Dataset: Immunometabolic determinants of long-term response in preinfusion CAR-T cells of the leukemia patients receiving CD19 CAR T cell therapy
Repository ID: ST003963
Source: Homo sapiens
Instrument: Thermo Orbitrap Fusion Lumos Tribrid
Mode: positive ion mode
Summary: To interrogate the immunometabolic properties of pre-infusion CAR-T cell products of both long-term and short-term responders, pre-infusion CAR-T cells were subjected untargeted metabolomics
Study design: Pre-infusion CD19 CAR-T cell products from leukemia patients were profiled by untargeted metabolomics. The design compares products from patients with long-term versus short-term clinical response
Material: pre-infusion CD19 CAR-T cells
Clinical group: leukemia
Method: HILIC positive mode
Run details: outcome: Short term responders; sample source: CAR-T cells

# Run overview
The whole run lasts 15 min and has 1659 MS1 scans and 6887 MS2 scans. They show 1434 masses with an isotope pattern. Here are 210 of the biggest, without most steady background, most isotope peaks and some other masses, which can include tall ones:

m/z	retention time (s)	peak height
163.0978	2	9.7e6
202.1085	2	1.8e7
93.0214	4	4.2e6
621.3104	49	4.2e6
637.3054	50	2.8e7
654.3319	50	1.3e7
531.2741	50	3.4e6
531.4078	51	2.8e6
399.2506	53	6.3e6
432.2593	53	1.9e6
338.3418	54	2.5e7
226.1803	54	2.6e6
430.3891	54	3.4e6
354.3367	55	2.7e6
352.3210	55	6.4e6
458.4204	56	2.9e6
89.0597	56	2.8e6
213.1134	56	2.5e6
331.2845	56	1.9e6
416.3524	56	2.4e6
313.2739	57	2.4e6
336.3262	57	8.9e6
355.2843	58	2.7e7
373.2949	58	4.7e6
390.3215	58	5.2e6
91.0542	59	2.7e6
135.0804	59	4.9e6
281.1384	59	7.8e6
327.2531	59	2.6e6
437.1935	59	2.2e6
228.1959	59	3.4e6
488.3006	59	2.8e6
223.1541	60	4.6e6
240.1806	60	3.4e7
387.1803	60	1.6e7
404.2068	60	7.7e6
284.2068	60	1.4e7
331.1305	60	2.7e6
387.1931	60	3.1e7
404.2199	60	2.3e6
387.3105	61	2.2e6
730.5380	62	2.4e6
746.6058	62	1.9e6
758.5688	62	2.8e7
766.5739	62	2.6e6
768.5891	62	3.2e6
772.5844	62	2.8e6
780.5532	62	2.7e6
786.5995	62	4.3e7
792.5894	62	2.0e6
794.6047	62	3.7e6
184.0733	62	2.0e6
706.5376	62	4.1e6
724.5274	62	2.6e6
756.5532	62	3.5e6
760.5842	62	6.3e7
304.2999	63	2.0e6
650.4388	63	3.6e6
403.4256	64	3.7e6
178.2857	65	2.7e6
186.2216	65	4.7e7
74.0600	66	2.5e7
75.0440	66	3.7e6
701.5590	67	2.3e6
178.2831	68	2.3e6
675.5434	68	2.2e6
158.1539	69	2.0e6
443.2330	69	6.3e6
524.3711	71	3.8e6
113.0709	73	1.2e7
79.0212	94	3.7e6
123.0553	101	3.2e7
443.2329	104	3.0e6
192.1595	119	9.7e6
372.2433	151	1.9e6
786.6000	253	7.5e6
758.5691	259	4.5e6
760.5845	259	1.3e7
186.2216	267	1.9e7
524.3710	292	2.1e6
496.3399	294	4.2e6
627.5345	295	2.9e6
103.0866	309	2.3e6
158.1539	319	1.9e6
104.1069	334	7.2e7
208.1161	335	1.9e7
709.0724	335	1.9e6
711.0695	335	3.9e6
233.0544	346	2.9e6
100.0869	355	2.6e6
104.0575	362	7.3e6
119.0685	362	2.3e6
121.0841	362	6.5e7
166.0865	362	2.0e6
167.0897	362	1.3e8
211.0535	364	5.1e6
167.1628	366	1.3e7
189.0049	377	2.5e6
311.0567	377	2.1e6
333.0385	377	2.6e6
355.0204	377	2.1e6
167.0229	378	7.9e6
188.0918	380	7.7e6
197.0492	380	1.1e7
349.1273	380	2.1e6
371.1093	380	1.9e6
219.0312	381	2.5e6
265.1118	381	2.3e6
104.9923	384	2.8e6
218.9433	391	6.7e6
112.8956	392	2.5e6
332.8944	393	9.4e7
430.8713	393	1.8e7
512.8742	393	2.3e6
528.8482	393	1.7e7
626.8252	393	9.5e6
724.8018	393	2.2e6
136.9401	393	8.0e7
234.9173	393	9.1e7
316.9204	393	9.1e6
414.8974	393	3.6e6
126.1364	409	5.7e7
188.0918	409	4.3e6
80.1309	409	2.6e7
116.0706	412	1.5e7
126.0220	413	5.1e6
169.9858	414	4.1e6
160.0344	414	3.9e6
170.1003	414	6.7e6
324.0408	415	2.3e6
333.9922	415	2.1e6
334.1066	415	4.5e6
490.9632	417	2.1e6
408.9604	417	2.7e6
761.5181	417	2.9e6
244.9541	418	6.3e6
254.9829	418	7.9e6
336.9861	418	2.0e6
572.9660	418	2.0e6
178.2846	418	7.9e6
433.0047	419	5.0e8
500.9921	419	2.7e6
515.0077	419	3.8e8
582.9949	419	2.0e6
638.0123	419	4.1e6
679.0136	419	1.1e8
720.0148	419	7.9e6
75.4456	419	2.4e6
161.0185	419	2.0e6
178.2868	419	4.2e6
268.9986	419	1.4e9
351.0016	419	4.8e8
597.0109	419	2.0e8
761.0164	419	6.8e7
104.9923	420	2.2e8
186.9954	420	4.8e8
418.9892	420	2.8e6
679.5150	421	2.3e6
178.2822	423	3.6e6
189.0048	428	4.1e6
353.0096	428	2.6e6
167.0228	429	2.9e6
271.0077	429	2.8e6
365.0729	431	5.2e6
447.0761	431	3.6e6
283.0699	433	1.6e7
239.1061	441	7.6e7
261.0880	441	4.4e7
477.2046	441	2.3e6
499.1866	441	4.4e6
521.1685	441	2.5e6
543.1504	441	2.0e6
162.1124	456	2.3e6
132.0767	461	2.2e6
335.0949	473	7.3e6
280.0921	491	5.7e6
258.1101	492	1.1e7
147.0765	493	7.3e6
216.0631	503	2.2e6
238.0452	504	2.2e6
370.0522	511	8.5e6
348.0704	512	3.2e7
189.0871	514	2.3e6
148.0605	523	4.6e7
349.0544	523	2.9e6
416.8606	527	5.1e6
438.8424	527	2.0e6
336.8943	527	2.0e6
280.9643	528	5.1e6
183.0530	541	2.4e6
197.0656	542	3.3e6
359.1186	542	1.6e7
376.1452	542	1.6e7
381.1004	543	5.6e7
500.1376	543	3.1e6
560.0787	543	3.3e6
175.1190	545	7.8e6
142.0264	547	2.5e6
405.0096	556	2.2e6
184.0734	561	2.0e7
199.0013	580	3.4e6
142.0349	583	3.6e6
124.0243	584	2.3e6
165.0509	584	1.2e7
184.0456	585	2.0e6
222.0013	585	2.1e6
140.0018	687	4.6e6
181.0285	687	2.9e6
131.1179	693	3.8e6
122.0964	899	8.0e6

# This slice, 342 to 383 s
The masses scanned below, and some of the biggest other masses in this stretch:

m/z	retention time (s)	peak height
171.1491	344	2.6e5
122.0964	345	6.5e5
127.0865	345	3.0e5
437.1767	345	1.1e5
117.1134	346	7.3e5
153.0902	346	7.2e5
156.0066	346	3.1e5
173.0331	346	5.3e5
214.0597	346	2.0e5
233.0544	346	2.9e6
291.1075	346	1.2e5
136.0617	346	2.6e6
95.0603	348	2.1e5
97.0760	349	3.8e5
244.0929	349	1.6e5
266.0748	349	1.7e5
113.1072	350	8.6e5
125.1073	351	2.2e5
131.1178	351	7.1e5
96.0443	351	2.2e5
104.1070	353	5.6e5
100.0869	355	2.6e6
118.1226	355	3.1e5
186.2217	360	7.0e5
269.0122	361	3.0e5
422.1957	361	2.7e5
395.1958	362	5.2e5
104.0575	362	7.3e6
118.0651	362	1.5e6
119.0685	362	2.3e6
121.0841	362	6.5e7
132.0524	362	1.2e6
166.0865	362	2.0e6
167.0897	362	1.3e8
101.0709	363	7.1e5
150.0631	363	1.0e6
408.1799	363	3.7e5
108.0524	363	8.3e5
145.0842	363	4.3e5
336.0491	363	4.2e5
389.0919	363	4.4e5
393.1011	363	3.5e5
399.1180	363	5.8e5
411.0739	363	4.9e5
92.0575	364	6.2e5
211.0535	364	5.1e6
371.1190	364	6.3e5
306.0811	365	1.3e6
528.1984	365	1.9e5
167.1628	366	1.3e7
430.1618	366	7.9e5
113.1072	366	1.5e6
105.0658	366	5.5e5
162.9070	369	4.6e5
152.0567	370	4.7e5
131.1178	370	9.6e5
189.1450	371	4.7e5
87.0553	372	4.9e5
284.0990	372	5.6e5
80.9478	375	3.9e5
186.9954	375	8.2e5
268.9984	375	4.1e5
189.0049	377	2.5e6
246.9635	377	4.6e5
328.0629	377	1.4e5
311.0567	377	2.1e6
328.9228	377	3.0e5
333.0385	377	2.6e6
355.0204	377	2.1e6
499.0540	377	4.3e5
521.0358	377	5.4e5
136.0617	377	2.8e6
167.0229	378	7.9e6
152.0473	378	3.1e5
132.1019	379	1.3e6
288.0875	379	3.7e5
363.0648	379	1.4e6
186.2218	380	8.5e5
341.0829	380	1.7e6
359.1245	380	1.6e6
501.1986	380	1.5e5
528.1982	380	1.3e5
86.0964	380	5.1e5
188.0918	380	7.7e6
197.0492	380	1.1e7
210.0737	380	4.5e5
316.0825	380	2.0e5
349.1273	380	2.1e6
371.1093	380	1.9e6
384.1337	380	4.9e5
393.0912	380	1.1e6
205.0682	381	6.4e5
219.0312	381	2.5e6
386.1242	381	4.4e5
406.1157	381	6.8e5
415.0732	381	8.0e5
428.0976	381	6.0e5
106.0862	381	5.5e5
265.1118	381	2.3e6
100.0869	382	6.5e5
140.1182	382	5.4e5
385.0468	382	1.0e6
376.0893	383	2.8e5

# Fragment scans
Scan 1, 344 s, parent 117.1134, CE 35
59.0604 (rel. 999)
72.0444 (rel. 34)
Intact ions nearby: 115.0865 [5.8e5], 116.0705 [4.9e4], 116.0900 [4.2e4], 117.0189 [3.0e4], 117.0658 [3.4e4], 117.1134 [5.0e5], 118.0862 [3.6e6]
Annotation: Composition C4H13N4+; not identified further.
Annotated peaks: 59.0604 C2H7N2+

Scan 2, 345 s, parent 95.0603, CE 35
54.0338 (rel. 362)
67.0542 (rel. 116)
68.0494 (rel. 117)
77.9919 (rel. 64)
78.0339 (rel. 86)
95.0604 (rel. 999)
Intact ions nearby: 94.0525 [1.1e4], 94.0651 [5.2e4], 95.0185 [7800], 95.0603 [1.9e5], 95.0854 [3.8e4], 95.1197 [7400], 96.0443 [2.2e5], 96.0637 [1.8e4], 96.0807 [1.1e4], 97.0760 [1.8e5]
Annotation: Composition C5H7N2+; not identified further.
Annotated peaks: 95.0604 C5H7N2+ (precursor); 78.0339 C5H4N+; 68.0494 C4H6N+; 54.0338 C3H4N+

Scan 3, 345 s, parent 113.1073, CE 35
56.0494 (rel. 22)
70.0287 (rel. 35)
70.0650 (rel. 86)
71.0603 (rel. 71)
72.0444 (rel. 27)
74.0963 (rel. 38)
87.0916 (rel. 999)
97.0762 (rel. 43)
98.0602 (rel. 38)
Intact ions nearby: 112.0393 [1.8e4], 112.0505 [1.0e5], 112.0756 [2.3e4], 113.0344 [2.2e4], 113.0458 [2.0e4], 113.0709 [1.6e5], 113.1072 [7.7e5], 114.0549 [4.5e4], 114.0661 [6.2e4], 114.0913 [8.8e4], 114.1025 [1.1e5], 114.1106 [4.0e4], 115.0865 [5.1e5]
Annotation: Composition C6H13N2+; not identified further. Possibly formed in the source.
Annotated peaks: 97.0762 C5H9N2+; 87.0916 C4H11N2+; 71.0603 C3H7N2+; 70.0650 C4H8N+

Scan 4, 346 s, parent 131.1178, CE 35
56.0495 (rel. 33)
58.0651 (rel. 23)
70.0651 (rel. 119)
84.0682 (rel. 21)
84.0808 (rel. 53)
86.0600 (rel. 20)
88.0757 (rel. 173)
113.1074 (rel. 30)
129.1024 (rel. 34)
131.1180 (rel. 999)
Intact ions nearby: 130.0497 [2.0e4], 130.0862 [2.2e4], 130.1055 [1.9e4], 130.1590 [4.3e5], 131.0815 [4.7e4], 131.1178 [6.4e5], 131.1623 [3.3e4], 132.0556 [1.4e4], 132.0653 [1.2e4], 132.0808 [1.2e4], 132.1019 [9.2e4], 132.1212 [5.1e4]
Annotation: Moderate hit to 1-Piperazineethanol, OCCN1CCNCC1; C6H14N2O as [M+H]+. The formula is firmer than the structure.
Annotated peaks: 131.1180 C6H15N2O+ (precursor); 113.1074 C6H13N2+; 88.0757 C4H10NO+; 84.0808 C5H10N+; 70.0651 C4H8N+; 58.0651 C3H8N+; 56.0495 C3H6N+

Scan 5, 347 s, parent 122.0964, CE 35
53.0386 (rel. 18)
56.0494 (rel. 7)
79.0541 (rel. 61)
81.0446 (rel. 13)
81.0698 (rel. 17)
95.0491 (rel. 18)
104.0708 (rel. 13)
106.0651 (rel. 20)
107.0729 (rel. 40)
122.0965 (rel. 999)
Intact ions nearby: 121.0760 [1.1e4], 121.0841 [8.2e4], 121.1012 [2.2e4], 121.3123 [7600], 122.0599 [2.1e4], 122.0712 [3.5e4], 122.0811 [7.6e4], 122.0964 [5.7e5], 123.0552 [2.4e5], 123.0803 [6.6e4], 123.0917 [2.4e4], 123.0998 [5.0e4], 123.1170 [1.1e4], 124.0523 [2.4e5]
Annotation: Ion C8H12N+, likely [M+H]+ of C8H11N; structure open. Class: Pyridines and derivatives.
Ranked candidates for C8H11N [M+H]+: 2,4,6-Trimethylpyridine, Cc1cc(C)nc(C)c1, p=0.32; 2,3,6-trimethylpyridine, Cc1ccc(C)c(C)n1, p=0.06; not listed, p=0.62
Annotated peaks: 122.0965 C8H12N+ (precursor); 107.0729 C7H9N+•; 106.0651 C7H8N+; 81.0698 C6H9+; 79.0541 C6H7+; 56.0494 C3H6N+; 53.0386 C4H5+

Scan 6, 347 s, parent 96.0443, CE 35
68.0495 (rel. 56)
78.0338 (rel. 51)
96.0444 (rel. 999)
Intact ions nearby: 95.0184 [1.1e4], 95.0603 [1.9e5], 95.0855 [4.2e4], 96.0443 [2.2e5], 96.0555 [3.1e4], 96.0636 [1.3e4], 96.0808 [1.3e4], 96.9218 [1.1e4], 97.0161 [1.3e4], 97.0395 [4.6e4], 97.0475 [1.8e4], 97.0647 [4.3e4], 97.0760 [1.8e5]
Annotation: Composition C5H6NO+; not identified further. Possibly formed in the source.
Annotated peaks: 96.0444 C5H6NO+ (precursor); 78.0338 C5H4N+; 68.0495 C4H6N+

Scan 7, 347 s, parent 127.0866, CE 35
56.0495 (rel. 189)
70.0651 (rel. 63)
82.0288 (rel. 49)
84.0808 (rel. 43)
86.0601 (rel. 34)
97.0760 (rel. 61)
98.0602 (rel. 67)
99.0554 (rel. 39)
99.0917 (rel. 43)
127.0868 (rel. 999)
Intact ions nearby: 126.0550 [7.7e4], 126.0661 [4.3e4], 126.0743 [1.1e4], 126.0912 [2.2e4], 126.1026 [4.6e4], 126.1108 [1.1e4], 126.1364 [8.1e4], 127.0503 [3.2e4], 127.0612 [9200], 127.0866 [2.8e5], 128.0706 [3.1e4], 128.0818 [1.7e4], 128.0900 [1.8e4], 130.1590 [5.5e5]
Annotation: Composition C6H11N2O+; not identified further.
Annotated peaks: 127.0868 C6H11N2O+ (precursor); 99.0917 C5H11N2+; 99.0554 C4H7N2O+; 98.0602 C5H8NO+; 97.0760 C5H9N2+; 86.0601 C4H8NO+; 84.0808 C5H10N+; 82.0288 C4H4NO+; 70.0651 C4H8N+; 56.0495 C3H6N+

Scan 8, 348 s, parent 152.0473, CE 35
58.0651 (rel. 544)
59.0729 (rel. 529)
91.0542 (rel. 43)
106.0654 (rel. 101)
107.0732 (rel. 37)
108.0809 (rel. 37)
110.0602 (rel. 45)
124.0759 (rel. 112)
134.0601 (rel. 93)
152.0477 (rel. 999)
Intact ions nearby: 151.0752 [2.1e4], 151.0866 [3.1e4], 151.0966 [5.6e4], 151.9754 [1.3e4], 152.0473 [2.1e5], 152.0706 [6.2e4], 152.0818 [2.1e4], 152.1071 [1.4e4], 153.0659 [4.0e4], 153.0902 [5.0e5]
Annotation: Composition C6H11KNO+; not identified further. This ion alone may not settle the call.
Annotated peaks: 152.0477 C6H11KNO+ (precursor); 58.0651 C3H8N+

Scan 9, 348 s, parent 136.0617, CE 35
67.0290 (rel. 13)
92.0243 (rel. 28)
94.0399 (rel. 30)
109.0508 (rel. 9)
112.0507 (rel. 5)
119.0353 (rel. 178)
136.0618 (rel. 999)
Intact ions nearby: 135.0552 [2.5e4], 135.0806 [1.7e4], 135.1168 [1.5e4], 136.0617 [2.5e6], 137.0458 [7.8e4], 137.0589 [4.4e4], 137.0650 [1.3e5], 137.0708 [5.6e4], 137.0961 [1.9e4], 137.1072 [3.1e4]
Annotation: Adenine, C5H5N5, [M+H]+, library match (level 2). SMILES Nc1ncnc2[nH]cnc12. Class: Imidazopyrimidines.
Annotated peaks: 136.0618 C5H6N5+ (precursor); 119.0353 C5H3N4+; 109.0508 C4H5N4+; 94.0399 C4H4N3+; 92.0243 C4H2N3+; 67.0290 C3H3N2+

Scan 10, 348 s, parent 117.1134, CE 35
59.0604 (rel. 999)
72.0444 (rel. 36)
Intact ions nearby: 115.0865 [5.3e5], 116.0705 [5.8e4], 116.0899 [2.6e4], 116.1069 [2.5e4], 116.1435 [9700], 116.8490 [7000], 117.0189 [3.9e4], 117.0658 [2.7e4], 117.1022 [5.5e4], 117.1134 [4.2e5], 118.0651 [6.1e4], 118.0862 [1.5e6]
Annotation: Composition C4H13N4+; not identified further.
Annotated peaks: 59.0604 C2H7N2+

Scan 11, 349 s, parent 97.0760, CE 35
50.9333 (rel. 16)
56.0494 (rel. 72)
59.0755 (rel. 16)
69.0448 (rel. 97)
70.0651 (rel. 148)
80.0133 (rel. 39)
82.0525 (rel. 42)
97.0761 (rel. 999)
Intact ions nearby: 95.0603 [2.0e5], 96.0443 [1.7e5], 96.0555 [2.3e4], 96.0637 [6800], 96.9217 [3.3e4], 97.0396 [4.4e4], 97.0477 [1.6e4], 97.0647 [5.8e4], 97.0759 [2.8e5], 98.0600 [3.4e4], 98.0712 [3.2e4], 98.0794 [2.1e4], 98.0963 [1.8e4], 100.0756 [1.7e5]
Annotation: Composition C5H9N2+; not identified further.
Annotated peaks: 97.0761 C5H9N2+ (precursor); 70.0651 C4H8N+; 69.0448 C3H5N2+; 56.0494 C3H6N+

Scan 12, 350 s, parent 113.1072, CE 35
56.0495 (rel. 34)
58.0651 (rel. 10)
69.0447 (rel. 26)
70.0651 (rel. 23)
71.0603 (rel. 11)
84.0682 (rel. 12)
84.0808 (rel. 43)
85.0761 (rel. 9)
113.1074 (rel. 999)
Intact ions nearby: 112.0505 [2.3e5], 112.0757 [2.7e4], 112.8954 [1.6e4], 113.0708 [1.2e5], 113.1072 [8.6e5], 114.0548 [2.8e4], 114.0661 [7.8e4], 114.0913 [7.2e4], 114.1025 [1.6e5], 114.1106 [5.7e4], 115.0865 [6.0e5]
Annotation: Formula C6H12N2, ion [M+H]+. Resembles 1,4-Diazabicyclo[2.2.2]octane (C1CN2CCN1CC2) but not peak for peak; possibly an isomer. Belongs to Organoheterocyclic compounds / Diazinanes.
Annotated peaks: 113.1074 C6H13N2+ (precursor); 84.0808 C5H10N+; 70.0651 C4H8N+; 58.0651 C3H8N+; 56.0495 C3H6N+

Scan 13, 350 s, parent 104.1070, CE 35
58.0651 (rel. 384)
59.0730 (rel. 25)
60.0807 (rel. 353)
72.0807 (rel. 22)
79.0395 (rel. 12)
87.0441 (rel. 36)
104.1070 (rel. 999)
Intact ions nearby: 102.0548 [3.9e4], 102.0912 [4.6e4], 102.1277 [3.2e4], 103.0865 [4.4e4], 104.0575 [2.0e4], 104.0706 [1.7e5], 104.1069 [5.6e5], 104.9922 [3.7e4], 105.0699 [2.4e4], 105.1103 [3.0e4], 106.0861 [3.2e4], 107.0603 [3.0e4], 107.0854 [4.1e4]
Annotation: Composition C5H14NO+; not identified further. Class: Organonitrogen compounds.
Annotated peaks: 104.1070 C5H14NO+ (precursor); 72.0807 C4H10N+; 60.0807 C3H10N+; 58.0651 C3H8N+

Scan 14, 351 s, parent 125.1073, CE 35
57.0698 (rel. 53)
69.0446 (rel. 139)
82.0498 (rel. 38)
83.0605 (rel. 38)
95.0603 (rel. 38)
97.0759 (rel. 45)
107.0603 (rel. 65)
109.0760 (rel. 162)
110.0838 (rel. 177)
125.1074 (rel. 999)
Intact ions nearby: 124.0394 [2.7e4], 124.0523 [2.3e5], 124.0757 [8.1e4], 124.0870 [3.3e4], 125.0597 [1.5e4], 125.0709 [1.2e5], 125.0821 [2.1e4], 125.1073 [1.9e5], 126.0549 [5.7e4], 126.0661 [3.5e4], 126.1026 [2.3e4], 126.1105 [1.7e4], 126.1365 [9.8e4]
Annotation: Composition C7H13N2+; not identified further.
Annotated peaks: 125.1074 C7H13N2+ (precursor); 109.0760 C6H9N2+; 97.0759 C5H9N2+; 95.0603 C5H7N2+; 83.0605 C4H7N2+; 69.0446 C3H5N2+; 57.0698 C4H9+

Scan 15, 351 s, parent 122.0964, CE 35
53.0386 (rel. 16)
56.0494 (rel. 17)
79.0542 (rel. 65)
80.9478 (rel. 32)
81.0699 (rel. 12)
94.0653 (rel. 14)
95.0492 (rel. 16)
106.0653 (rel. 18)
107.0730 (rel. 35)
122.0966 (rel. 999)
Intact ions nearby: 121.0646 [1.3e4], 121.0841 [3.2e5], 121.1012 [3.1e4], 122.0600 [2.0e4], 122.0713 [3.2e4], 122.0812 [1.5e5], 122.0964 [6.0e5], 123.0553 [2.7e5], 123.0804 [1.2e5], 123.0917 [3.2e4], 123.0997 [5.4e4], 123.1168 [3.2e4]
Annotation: Ion C8H12N+, likely [M+H]+ of C8H11N; structure open. Class: Pyridines and derivatives.
Ranked candidates for C8H11N [M+H]+: 2,4,6-Trimethylpyridine, Cc1cc(C)nc(C)c1, p=0.31; 2,3,6-trimethylpyridine, Cc1ccc(C)c(C)n1, p=0.06; not listed, p=0.63
Annotated peaks: 122.0966 C8H12N+ (precursor); 107.0730 C7H9N+•; 106.0653 C7H8N+; 94.0653 C6H8N+; 81.0699 C6H9+; 79.0542 C6H7+; 56.0494 C3H6N+; 53.0386 C4H5+

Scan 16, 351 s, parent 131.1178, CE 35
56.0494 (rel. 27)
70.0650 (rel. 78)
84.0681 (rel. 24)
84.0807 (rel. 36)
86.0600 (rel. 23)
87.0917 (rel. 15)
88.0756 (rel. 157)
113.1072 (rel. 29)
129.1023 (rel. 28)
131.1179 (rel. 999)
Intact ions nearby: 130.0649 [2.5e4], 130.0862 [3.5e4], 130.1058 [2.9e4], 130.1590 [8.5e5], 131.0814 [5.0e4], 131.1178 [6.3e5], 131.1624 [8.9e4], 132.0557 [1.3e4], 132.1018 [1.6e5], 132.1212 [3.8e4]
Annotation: Level 3: C6H14N2O | [M+H]+ | 1-Piperazineethanol or isomer | OCCN1CCNCC1.
Annotated peaks: 131.1179 C6H15N2O+ (precursor); 113.1072 C6H13N2+; 88.0756 C4H10NO+; 84.0807 C5H10N+; 70.0650 C4H8N+; 56.0494 C3H6N+

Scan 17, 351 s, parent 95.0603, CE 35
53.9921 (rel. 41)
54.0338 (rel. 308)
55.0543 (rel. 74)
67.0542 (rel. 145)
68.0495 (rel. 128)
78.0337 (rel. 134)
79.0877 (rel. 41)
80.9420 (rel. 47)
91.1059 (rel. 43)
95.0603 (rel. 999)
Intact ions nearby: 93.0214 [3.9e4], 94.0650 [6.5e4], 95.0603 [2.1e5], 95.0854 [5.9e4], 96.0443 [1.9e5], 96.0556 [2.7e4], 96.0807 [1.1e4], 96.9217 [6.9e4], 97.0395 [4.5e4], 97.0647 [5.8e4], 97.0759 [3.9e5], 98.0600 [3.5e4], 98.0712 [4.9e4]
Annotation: Composition C5H7N2+; not identified further. Possibly formed in the source.
Annotated peaks: 95.0603 C5H7N2+ (precursor); 78.0337 C5H4N+; 68.0495 C4H6N+; 55.0543 C4H7+; 54.0338 C3H4N+

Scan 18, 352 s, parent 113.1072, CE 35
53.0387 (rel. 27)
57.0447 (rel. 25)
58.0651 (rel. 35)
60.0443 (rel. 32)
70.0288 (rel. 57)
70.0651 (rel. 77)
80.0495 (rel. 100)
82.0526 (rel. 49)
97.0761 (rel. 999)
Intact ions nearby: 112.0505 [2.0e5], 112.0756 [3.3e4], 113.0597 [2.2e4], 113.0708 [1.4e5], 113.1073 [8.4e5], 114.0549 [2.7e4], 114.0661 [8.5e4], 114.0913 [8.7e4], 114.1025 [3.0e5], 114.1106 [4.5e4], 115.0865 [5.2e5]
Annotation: Composition C6H13N2+; not identified further. Possibly formed in the source.
Annotated peaks: 97.0761 C5H9N2+; 70.0651 C4H8N+

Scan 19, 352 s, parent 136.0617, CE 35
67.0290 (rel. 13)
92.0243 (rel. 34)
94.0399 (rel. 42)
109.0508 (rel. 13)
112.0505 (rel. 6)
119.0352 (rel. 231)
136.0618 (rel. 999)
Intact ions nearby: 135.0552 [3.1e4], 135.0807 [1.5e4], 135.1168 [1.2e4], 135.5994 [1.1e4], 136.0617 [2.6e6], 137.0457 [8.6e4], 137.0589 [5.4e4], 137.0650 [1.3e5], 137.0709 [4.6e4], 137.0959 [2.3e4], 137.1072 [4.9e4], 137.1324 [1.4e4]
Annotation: [M+H]+ of Adenine (C5H5N5); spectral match. Nc1ncnc2[nH]cnc12. Belongs to Organoheterocyclic compounds / Imidazopyrimidines.
Annotated peaks: 136.0618 C5H6N5+ (precursor); 119.0352 C5H3N4+; 109.0508 C4H5N4+; 94.0399 C4H4N3+; 92.0243 C4H2N3+; 67.0290 C3H3N2+

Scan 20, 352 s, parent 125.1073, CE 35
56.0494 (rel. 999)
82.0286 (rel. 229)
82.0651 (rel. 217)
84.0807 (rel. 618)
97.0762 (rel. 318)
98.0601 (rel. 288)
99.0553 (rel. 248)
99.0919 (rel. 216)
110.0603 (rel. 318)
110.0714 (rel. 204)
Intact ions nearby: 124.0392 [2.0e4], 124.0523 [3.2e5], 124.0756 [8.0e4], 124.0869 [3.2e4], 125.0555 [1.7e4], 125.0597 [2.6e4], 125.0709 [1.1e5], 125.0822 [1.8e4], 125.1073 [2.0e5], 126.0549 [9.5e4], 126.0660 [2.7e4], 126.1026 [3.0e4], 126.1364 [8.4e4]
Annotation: Composition C7H13N2+; not identified further.
Annotated peaks: 99.0919 C5H11N2+; 97.0762 C5H9N2+; 84.0807 C5H10N+; 82.0651 C5H8N+; 56.0494 C3H6N+

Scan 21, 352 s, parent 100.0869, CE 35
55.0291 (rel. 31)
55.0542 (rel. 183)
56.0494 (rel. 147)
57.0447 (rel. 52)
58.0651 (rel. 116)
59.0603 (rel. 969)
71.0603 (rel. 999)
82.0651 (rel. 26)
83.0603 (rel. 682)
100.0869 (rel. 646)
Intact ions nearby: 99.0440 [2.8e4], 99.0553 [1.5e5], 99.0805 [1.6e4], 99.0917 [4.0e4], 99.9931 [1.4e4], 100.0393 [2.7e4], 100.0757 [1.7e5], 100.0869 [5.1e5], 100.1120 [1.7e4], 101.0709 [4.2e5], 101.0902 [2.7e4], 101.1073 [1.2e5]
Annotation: Composition C4H10N3+; not identified further. Class: Organonitrogen compounds.
Annotated peaks: 100.0869 C4H10N3+ (precursor); 83.0603 C4H7N2+; 71.0603 C3H7N2+; 59.0603 C2H7N2+; 58.0651 C3H8N+; 57.0447 C2H5N2+; 56.0494 C3H6N+

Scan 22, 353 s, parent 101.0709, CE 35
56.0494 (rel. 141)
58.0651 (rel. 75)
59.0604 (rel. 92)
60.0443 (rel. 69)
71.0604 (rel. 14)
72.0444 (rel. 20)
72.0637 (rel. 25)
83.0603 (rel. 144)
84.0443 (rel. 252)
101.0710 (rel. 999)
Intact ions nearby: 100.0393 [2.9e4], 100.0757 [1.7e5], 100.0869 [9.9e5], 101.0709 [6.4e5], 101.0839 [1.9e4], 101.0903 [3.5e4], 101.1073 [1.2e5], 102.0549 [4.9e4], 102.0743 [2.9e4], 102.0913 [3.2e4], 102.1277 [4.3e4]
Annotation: Ion C4H9N2O+, likely [M+H]+ of C4H8N2O; structure open.
Annotated peaks: 101.0710 C4H9N2O+ (precursor); 84.0443 C4H6NO+; 83.0603 C4H7N2+; 72.0444 C3H6NO+; 71.0604 C3H7N2+; 60.0443 C2H6NO+; 59.0604 C2H7N2+; 58.0651 C3H8N+; 56.0494 C3H6N+

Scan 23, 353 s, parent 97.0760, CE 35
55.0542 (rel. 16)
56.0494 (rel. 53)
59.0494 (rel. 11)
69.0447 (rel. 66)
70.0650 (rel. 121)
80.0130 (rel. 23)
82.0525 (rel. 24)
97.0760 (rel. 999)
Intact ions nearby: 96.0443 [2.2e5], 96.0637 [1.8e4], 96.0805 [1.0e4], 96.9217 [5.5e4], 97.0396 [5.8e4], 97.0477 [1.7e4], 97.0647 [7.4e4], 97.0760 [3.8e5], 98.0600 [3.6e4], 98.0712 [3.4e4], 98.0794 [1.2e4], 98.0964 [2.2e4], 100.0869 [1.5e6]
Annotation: Composition C5H9N2+; not identified further.
Annotated peaks: 97.0760 C5H9N2+ (precursor); 70.0650 C4H8N+; 69.0447 C3H5N2+; 56.0494 C3H6N+; 55.0542 C4H7+

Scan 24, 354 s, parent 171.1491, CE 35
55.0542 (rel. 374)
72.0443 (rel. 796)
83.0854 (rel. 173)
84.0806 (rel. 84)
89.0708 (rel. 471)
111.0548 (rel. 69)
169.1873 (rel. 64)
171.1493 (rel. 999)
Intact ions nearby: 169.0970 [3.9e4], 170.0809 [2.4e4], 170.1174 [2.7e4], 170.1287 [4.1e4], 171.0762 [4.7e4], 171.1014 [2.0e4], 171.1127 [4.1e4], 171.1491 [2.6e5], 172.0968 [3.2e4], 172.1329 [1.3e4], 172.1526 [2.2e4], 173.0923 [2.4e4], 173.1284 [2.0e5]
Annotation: Ion C9H19N2O+, likely [M+H]+ of C9H18N2O; structure open.
Ranked candidates for C9H18N2O [M+H]+: 3-Cyclohexyl-1,1-dimethylurea, CN(C)C(=O)NC1CCCCC1, p=0.14; not listed, p=0.86
Annotated peaks: 171.1493 C9H19N2O+ (precursor); 89.0708 C3H9N2O+; 84.0806 C5H10N+; 83.0854 C6H11+; 72.0443 C3H6NO+; 55.0542 C4H7+

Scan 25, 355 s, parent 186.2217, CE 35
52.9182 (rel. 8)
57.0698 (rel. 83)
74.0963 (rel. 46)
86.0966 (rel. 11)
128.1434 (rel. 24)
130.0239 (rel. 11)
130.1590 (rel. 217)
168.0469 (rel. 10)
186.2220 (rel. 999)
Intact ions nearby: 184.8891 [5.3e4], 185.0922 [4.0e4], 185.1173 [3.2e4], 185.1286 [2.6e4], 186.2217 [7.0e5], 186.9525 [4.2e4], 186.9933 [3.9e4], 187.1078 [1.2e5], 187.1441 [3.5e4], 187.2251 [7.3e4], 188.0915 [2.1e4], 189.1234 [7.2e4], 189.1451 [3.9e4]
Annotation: Tributylamine, C12H27N, [M+H]+, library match (level 2). SMILES CCCCN(CCCC)CCCC.
Annotated peaks: 186.2220 C12H28N+ (precursor); 130.1590 C8H20N+; 128.1434 C8H18N+; 86.0966 C5H12N+; 74.0963 C4H12N+; 57.0698 C4H9+

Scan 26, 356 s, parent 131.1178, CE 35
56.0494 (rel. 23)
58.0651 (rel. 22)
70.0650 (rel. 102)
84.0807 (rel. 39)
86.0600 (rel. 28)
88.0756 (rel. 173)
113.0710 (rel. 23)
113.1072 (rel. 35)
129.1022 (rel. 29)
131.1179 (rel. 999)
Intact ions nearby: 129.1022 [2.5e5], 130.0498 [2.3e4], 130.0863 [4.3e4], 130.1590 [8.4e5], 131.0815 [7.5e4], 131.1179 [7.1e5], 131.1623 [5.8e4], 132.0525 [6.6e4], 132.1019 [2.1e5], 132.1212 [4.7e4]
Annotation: [M+H]+ of C6H14N2O. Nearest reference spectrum 1-Piperazineethanol, OCCN1CCNCC1; the fit is partial, so an isomer is as likely.
Annotated peaks: 131.1179 C6H15N2O+ (precursor); 113.1072 C6H13N2+; 88.0756 C4H10NO+; 84.0807 C5H10N+; 70.0650 C4H8N+; 58.0651 C3H8N+; 56.0494 C3H6N+

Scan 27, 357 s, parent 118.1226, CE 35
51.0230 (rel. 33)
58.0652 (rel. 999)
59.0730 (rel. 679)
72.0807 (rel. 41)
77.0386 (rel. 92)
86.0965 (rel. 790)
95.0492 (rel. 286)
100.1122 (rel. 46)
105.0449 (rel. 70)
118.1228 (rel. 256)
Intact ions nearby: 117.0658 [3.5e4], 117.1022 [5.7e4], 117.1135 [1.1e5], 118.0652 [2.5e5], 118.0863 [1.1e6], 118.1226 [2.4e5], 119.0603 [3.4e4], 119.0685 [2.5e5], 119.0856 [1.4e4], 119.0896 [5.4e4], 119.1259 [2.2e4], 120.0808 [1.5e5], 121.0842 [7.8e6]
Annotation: Composition C6H16NO+; not identified further.
Annotated peaks: 118.1228 C6H16NO+ (precursor); 100.1122 C6H14N+; 86.0965 C5H12N+; 72.0807 C4H10N+; 58.0652 C3H8N+

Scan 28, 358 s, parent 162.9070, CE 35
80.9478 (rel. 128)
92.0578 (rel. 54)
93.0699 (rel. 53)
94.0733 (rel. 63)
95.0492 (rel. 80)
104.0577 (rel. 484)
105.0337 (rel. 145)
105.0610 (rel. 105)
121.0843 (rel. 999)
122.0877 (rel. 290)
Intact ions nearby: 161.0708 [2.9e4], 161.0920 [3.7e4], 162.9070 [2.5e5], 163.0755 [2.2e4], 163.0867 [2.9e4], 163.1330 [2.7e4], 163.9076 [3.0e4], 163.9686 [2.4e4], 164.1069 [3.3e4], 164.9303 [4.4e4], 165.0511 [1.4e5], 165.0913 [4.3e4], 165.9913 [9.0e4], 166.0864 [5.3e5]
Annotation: Unknown.

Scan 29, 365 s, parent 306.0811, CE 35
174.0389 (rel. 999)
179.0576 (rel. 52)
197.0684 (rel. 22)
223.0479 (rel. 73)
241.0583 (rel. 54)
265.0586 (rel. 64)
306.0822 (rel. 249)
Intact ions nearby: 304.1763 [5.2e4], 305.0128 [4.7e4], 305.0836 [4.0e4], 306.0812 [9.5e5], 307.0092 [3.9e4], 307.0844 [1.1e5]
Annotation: Ion C10H13N5NaO5+, likely [M+Na]+ of C10H13N5O5; structure open. Class: Purine nucleosides. This ion alone may not settle the call.
Annotated peaks: 306.0822 C10H13N5NaO5+ (precursor); 174.0389 C5H5N5NaO+

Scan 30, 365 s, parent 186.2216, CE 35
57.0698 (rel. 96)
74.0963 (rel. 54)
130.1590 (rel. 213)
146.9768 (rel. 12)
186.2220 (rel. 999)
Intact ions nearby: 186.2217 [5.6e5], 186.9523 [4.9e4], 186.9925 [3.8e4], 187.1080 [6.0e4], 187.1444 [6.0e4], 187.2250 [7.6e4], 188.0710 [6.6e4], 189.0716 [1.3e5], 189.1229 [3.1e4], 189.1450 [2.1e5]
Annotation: Composition C12H28N+; not identified further. Class: Organonitrogen compounds.
Annotated peaks: 186.2220 C12H28N+ (precursor); 130.1590 C8H20N+; 74.0963 C4H12N+; 57.0698 C4H9+

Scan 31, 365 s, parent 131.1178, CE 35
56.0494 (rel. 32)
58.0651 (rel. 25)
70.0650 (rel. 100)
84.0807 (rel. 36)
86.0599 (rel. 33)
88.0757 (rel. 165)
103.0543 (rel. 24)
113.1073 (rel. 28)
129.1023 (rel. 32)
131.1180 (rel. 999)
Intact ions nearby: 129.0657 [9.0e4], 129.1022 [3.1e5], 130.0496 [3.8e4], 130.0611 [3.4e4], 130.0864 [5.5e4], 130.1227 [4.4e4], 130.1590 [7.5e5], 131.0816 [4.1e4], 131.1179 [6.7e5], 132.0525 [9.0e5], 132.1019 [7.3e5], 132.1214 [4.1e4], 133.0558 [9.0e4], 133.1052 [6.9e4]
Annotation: Level 3: C6H14N2O | [M+H]+ | 1-Piperazineethanol or isomer | OCCN1CCNCC1.
Annotated peaks: 131.1180 C6H15N2O+ (precursor); 113.1073 C6H13N2+; 88.0757 C4H10NO+; 84.0807 C5H10N+; 70.0650 C4H8N+; 58.0651 C3H8N+; 56.0494 C3H6N+

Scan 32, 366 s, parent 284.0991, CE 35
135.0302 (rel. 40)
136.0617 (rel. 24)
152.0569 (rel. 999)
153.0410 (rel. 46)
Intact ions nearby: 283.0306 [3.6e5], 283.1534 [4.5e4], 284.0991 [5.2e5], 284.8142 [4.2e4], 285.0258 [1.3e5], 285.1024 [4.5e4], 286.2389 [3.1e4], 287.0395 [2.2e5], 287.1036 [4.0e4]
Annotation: Ion C10H14N5O5+, likely [M+H]+ of C10H13N5O5; structure open. Class: Purine nucleosides.
Ranked candidates for C10H13N5O5 [M+H]+: Guanosine, Nc1nc2c(ncn2C2OC(CO)C(O)C2O)c(=O)[nH]1, p=0.35; not listed, p=0.65
Annotated peaks: 153.0410 C5H5N4O2+; 152.0569 C5H6N5O+; 135.0302 C5H3N4O+

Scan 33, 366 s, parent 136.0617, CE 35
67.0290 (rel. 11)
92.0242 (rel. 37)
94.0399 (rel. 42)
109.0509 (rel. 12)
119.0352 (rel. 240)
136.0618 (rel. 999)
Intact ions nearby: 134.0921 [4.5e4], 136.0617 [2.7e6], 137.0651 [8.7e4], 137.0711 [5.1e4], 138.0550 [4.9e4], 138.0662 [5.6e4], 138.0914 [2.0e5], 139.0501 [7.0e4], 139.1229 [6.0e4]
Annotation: Neutral formula C5H5N5 ([M+H]+); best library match Adenine, SMILES c12nc[nH]c1ncnc2N. Class: Imidazopyrimidines.
Annotated peaks: 136.0618 C5H6N5+ (precursor); 119.0352 C5H3N4+; 109.0509 C4H5N4+; 94.0399 C4H4N3+; 92.0242 C4H2N3+; 67.0290 C3H3N2+

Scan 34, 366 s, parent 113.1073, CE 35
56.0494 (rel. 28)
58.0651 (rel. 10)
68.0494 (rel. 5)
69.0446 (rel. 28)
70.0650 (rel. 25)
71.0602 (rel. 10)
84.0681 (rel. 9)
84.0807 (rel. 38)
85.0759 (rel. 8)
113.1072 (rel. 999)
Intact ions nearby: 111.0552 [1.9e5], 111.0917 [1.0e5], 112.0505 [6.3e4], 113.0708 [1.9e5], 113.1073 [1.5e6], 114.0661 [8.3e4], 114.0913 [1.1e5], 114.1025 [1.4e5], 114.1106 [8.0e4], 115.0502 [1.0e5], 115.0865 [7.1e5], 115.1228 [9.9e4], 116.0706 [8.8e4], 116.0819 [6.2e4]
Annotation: [M+H]+ of C6H12N2. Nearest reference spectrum 1,4-Diazabicyclo[2.2.2]octane, C1CN2CCN1CC2; the fit is partial, so an isomer is as likely. (Diazinanes).
Annotated peaks: 113.1072 C6H13N2+ (precursor); 84.0807 C5H10N+; 70.0650 C4H8N+; 58.0651 C3H8N+; 56.0494 C3H6N+

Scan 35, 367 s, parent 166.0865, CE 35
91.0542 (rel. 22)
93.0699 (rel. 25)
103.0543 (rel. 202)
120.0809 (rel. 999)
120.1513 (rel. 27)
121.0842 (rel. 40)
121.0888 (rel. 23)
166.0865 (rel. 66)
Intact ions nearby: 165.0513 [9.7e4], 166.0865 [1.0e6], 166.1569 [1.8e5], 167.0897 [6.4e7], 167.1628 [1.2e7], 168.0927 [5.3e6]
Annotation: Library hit: Phenylalanine; C9H11NO2; [M+H]+; NC(Cc1ccccc1)C(=O)O. Compound class: Carboxylic acids and derivatives.
Annotated peaks: 166.0865 C9H12NO2+ (precursor); 120.0809 C8H10N+; 103.0543 C8H7+; 93.0699 C7H9+; 91.0542 C7H7+

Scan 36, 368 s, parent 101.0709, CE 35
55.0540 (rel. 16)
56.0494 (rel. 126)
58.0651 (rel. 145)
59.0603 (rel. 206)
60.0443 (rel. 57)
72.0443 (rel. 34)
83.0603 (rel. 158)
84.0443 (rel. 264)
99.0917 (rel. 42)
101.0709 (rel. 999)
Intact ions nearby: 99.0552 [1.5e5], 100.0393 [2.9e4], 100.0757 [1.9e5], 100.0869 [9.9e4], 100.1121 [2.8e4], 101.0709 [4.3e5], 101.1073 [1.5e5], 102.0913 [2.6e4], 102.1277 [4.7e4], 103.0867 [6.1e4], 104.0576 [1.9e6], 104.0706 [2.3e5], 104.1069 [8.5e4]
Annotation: Ion C4H9N2O+, likely [M+H]+ of C4H8N2O; structure open.
Annotated peaks: 101.0709 C4H9N2O+ (precursor); 84.0443 C4H6NO+; 83.0603 C4H7N2+; 72.0443 C3H6NO+; 60.0443 C2H6NO+; 59.0603 C2H7N2+; 58.0651 C3H8N+; 56.0494 C3H6N+

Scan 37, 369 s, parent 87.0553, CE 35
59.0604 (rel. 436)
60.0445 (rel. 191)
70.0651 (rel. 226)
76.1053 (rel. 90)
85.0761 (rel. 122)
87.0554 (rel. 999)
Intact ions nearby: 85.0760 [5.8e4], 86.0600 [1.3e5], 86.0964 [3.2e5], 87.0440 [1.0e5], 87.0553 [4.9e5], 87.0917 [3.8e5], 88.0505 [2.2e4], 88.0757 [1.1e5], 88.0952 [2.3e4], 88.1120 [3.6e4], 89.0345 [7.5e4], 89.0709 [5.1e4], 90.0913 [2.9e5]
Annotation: Ion C3H7N2O+, likely [M+H]+ of C3H6N2O; structure open. Class: Carboxylic acids and derivatives.
Ranked candidates for C3H6N2O [M+H]+: N-methanimidoyl-N-methylformamide, CN(C=N)C=O, p=0.29; 3-aminoazetidin-2-one, NC1CNC1=O, p=0.07; N-(methyliminomethyl)formamide, CN=CNC=O, p=0.05; not listed, p=0.59
Annotated peaks: 87.0554 C3H7N2O+ (precursor); 60.0445 C2H6NO+; 59.0604 C2H7N2+

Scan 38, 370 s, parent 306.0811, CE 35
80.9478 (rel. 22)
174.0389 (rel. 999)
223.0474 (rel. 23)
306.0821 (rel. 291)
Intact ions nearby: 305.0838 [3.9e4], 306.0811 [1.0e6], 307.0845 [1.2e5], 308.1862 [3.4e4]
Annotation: Ion C10H13N5NaO5+, likely [M+Na]+ of C10H13N5O5; structure open. Class: Purine nucleosides. This ion alone may not settle the call.
Annotated peaks: 306.0821 C10H13N5NaO5+ (precursor); 174.0389 C5H5N5NaO+

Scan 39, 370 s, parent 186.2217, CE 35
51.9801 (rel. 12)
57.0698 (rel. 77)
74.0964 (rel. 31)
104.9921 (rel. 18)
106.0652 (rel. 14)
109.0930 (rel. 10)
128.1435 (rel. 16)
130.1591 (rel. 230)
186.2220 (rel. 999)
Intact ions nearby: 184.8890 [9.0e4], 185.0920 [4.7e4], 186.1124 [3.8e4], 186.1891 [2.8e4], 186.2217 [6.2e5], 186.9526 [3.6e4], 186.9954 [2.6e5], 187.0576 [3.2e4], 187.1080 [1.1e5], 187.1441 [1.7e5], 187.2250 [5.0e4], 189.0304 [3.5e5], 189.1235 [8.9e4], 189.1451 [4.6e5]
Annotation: Composition C12H28N+; not identified further. Class: Organonitrogen compounds.
Annotated peaks: 186.2220 C12H28N+ (precursor); 130.1591 C8H20N+; 128.1435 C8H18N+; 74.0964 C4H12N+; 57.0698 C4H9+

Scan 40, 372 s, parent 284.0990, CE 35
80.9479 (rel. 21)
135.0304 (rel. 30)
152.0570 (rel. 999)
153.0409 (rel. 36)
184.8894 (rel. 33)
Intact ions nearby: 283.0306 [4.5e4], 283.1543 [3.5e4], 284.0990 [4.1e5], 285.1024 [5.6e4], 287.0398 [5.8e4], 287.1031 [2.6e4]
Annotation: Ion C10H14N5O5+, likely [M+H]+ of C10H13N5O5; structure open. Class: Purine nucleosides.
Ranked candidates for C10H13N5O5 [M+H]+: Guanosine, Nc1nc2c(ncn2C2OC(CO)C(O)C2O)c(=O)[nH]1, p=0.35; not listed, p=0.65
Annotated peaks: 152.0570 C5H6N5O+

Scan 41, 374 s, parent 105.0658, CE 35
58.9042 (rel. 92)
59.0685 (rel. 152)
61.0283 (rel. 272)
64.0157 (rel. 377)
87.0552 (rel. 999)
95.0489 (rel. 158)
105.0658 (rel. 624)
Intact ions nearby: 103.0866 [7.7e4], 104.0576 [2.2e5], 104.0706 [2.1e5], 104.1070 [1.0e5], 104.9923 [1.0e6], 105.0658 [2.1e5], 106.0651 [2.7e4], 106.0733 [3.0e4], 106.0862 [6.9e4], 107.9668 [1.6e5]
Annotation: Ion C3H9N2O2+, likely [M+H]+ of C3H8N2O2; structure open. Class: Carboxylic acids and derivatives.
Ranked candidates for C3H8N2O2 [M+H]+: 3-hydrazinylpropanoic acid, NNCCC(=O)O, p=0.12; not listed, p=0.88
Annotated peaks: 105.0658 C3H9N2O2+ (precursor); 87.0552 C3H7N2O+; 61.0283 C2H5O2+

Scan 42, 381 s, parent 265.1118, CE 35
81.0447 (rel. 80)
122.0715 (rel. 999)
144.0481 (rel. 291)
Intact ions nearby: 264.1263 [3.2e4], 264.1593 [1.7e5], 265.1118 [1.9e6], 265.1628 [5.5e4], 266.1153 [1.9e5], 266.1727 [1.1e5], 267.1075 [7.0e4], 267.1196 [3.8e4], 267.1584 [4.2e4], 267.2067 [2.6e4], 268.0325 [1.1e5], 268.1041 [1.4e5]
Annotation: Composition C12H17N4OS+; not identified further. Class: Diazines.
Annotated peaks: 144.0481 C6H10NOS+; 122.0715 C6H8N3+; 81.0447 C4H5N2+

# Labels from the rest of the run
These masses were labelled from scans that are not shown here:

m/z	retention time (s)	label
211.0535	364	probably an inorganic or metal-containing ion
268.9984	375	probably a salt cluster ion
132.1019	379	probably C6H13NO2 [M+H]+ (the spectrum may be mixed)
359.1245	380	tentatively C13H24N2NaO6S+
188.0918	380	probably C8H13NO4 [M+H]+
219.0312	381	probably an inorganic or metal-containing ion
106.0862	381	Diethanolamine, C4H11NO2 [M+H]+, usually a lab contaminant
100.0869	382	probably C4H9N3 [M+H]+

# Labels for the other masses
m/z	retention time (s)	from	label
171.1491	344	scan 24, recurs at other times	probably C9H18N2O [M+H]+ (perhaps background, or a peak's tail)
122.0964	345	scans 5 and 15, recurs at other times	probably C8H11N [M+H]+ (perhaps background, or a peak's tail)
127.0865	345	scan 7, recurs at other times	C6H11N2O+ (perhaps background, or a peak's tail)
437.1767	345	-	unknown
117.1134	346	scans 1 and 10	C4H13N4+
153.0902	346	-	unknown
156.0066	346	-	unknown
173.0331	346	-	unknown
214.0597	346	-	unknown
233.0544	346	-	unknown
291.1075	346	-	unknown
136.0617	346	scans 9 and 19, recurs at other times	putatively Adenine, C5H5N5 [M+H]+ (perhaps background, or a peak's tail)
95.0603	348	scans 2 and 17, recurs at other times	C5H7N2+ (perhaps background, or a peak's tail)
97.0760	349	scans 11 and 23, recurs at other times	C5H9N2+ (perhaps background, or a peak's tail)
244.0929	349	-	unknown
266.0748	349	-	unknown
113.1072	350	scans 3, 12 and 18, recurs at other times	tentatively 1,4-Diazabicyclo[2.2.2]octane or an isomer, C6H12N2 [M+H]+, usually a lab contaminant (perhaps background, or a peak's tail)
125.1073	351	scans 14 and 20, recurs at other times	C7H13N2+ (perhaps background, or a peak's tail)
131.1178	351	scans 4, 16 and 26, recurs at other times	tentatively 1-Piperazineethanol or an isomer, C6H14N2O [M+H]+, usually a lab contaminant (perhaps background, or a peak's tail)
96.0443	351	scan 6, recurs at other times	C5H6NO+ (perhaps background, or a peak's tail)
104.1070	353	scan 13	C5H14NO+
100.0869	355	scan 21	C4H10N3+
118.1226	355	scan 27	C6H16NO+
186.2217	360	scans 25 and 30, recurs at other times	putatively Tributylamine, C12H27N [M+H]+, usually a lab contaminant (perhaps background, or a peak's tail)
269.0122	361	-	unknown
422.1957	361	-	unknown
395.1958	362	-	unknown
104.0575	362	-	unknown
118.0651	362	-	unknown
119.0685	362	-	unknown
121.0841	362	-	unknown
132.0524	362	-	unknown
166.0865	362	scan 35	putatively Phenylalanine, C9H11NO2 [M+H]+
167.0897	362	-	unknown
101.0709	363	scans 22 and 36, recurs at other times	probably C4H8N2O [M+H]+ (perhaps background, or a peak's tail)
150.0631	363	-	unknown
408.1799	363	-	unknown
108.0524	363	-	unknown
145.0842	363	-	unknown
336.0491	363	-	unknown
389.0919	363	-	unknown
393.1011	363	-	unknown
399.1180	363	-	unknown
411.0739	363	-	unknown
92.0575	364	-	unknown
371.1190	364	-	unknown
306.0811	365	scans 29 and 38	probably C10H13N5O5 [M+Na]+
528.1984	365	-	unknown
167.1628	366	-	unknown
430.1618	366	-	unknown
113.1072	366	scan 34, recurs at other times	tentatively 1,4-Diazabicyclo[2.2.2]octane or an isomer, C6H12N2 [M+H]+, usually a lab contaminant (perhaps background, or a peak's tail)
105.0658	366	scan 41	probably C3H8N2O2 [M+H]+
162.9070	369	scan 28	unknown
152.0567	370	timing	probably an in-source fragment of the molecule that gives 284.0990 (C10H13N5O5)
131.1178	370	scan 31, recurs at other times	tentatively 1-Piperazineethanol or an isomer, C6H14N2O [M+H]+, usually a lab contaminant (perhaps background, or a peak's tail)
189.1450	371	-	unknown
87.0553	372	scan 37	probably C3H6N2O [M+H]+
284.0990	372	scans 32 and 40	probably C10H13N5O5 [M+H]+
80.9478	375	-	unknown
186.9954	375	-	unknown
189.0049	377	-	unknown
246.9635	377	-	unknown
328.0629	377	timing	probably [M+2Na-H]+ of the molecule that gives 284.0990 (C10H13N5O5)
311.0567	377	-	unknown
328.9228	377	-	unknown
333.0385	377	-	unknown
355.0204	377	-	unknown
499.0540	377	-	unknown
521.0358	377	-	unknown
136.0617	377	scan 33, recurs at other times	putatively Adenine, C5H5N5 [M+H]+ (perhaps background, or a peak's tail)
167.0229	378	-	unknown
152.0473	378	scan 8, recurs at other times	probably C6H11KNO+ (perhaps background, or a peak's tail)
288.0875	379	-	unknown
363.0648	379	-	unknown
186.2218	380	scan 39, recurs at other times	C12H28N+ (perhaps background, or a peak's tail)
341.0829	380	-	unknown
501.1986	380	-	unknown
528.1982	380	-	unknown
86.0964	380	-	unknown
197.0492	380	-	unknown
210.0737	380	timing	probably [M+Na]+ of the molecule that gives 188.0918 (C8H13NO4)
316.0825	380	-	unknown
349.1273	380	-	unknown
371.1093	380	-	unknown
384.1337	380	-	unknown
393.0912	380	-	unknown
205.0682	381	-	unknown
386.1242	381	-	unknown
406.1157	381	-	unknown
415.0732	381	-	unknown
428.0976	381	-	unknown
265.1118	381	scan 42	C12H17N4OS+
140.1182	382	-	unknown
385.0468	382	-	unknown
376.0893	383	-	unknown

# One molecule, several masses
- At 372 s, 3 masses probably come from one molecule, C10H13N5O5: 284.0990 [M+H]+, 328.0629 [M+2Na-H]+ and 152.0567 fragment.
- At 380 s, 2 masses probably come from one molecule, C8H13NO4: 188.0918 [M+H]+ and 210.0737 [M+Na]+.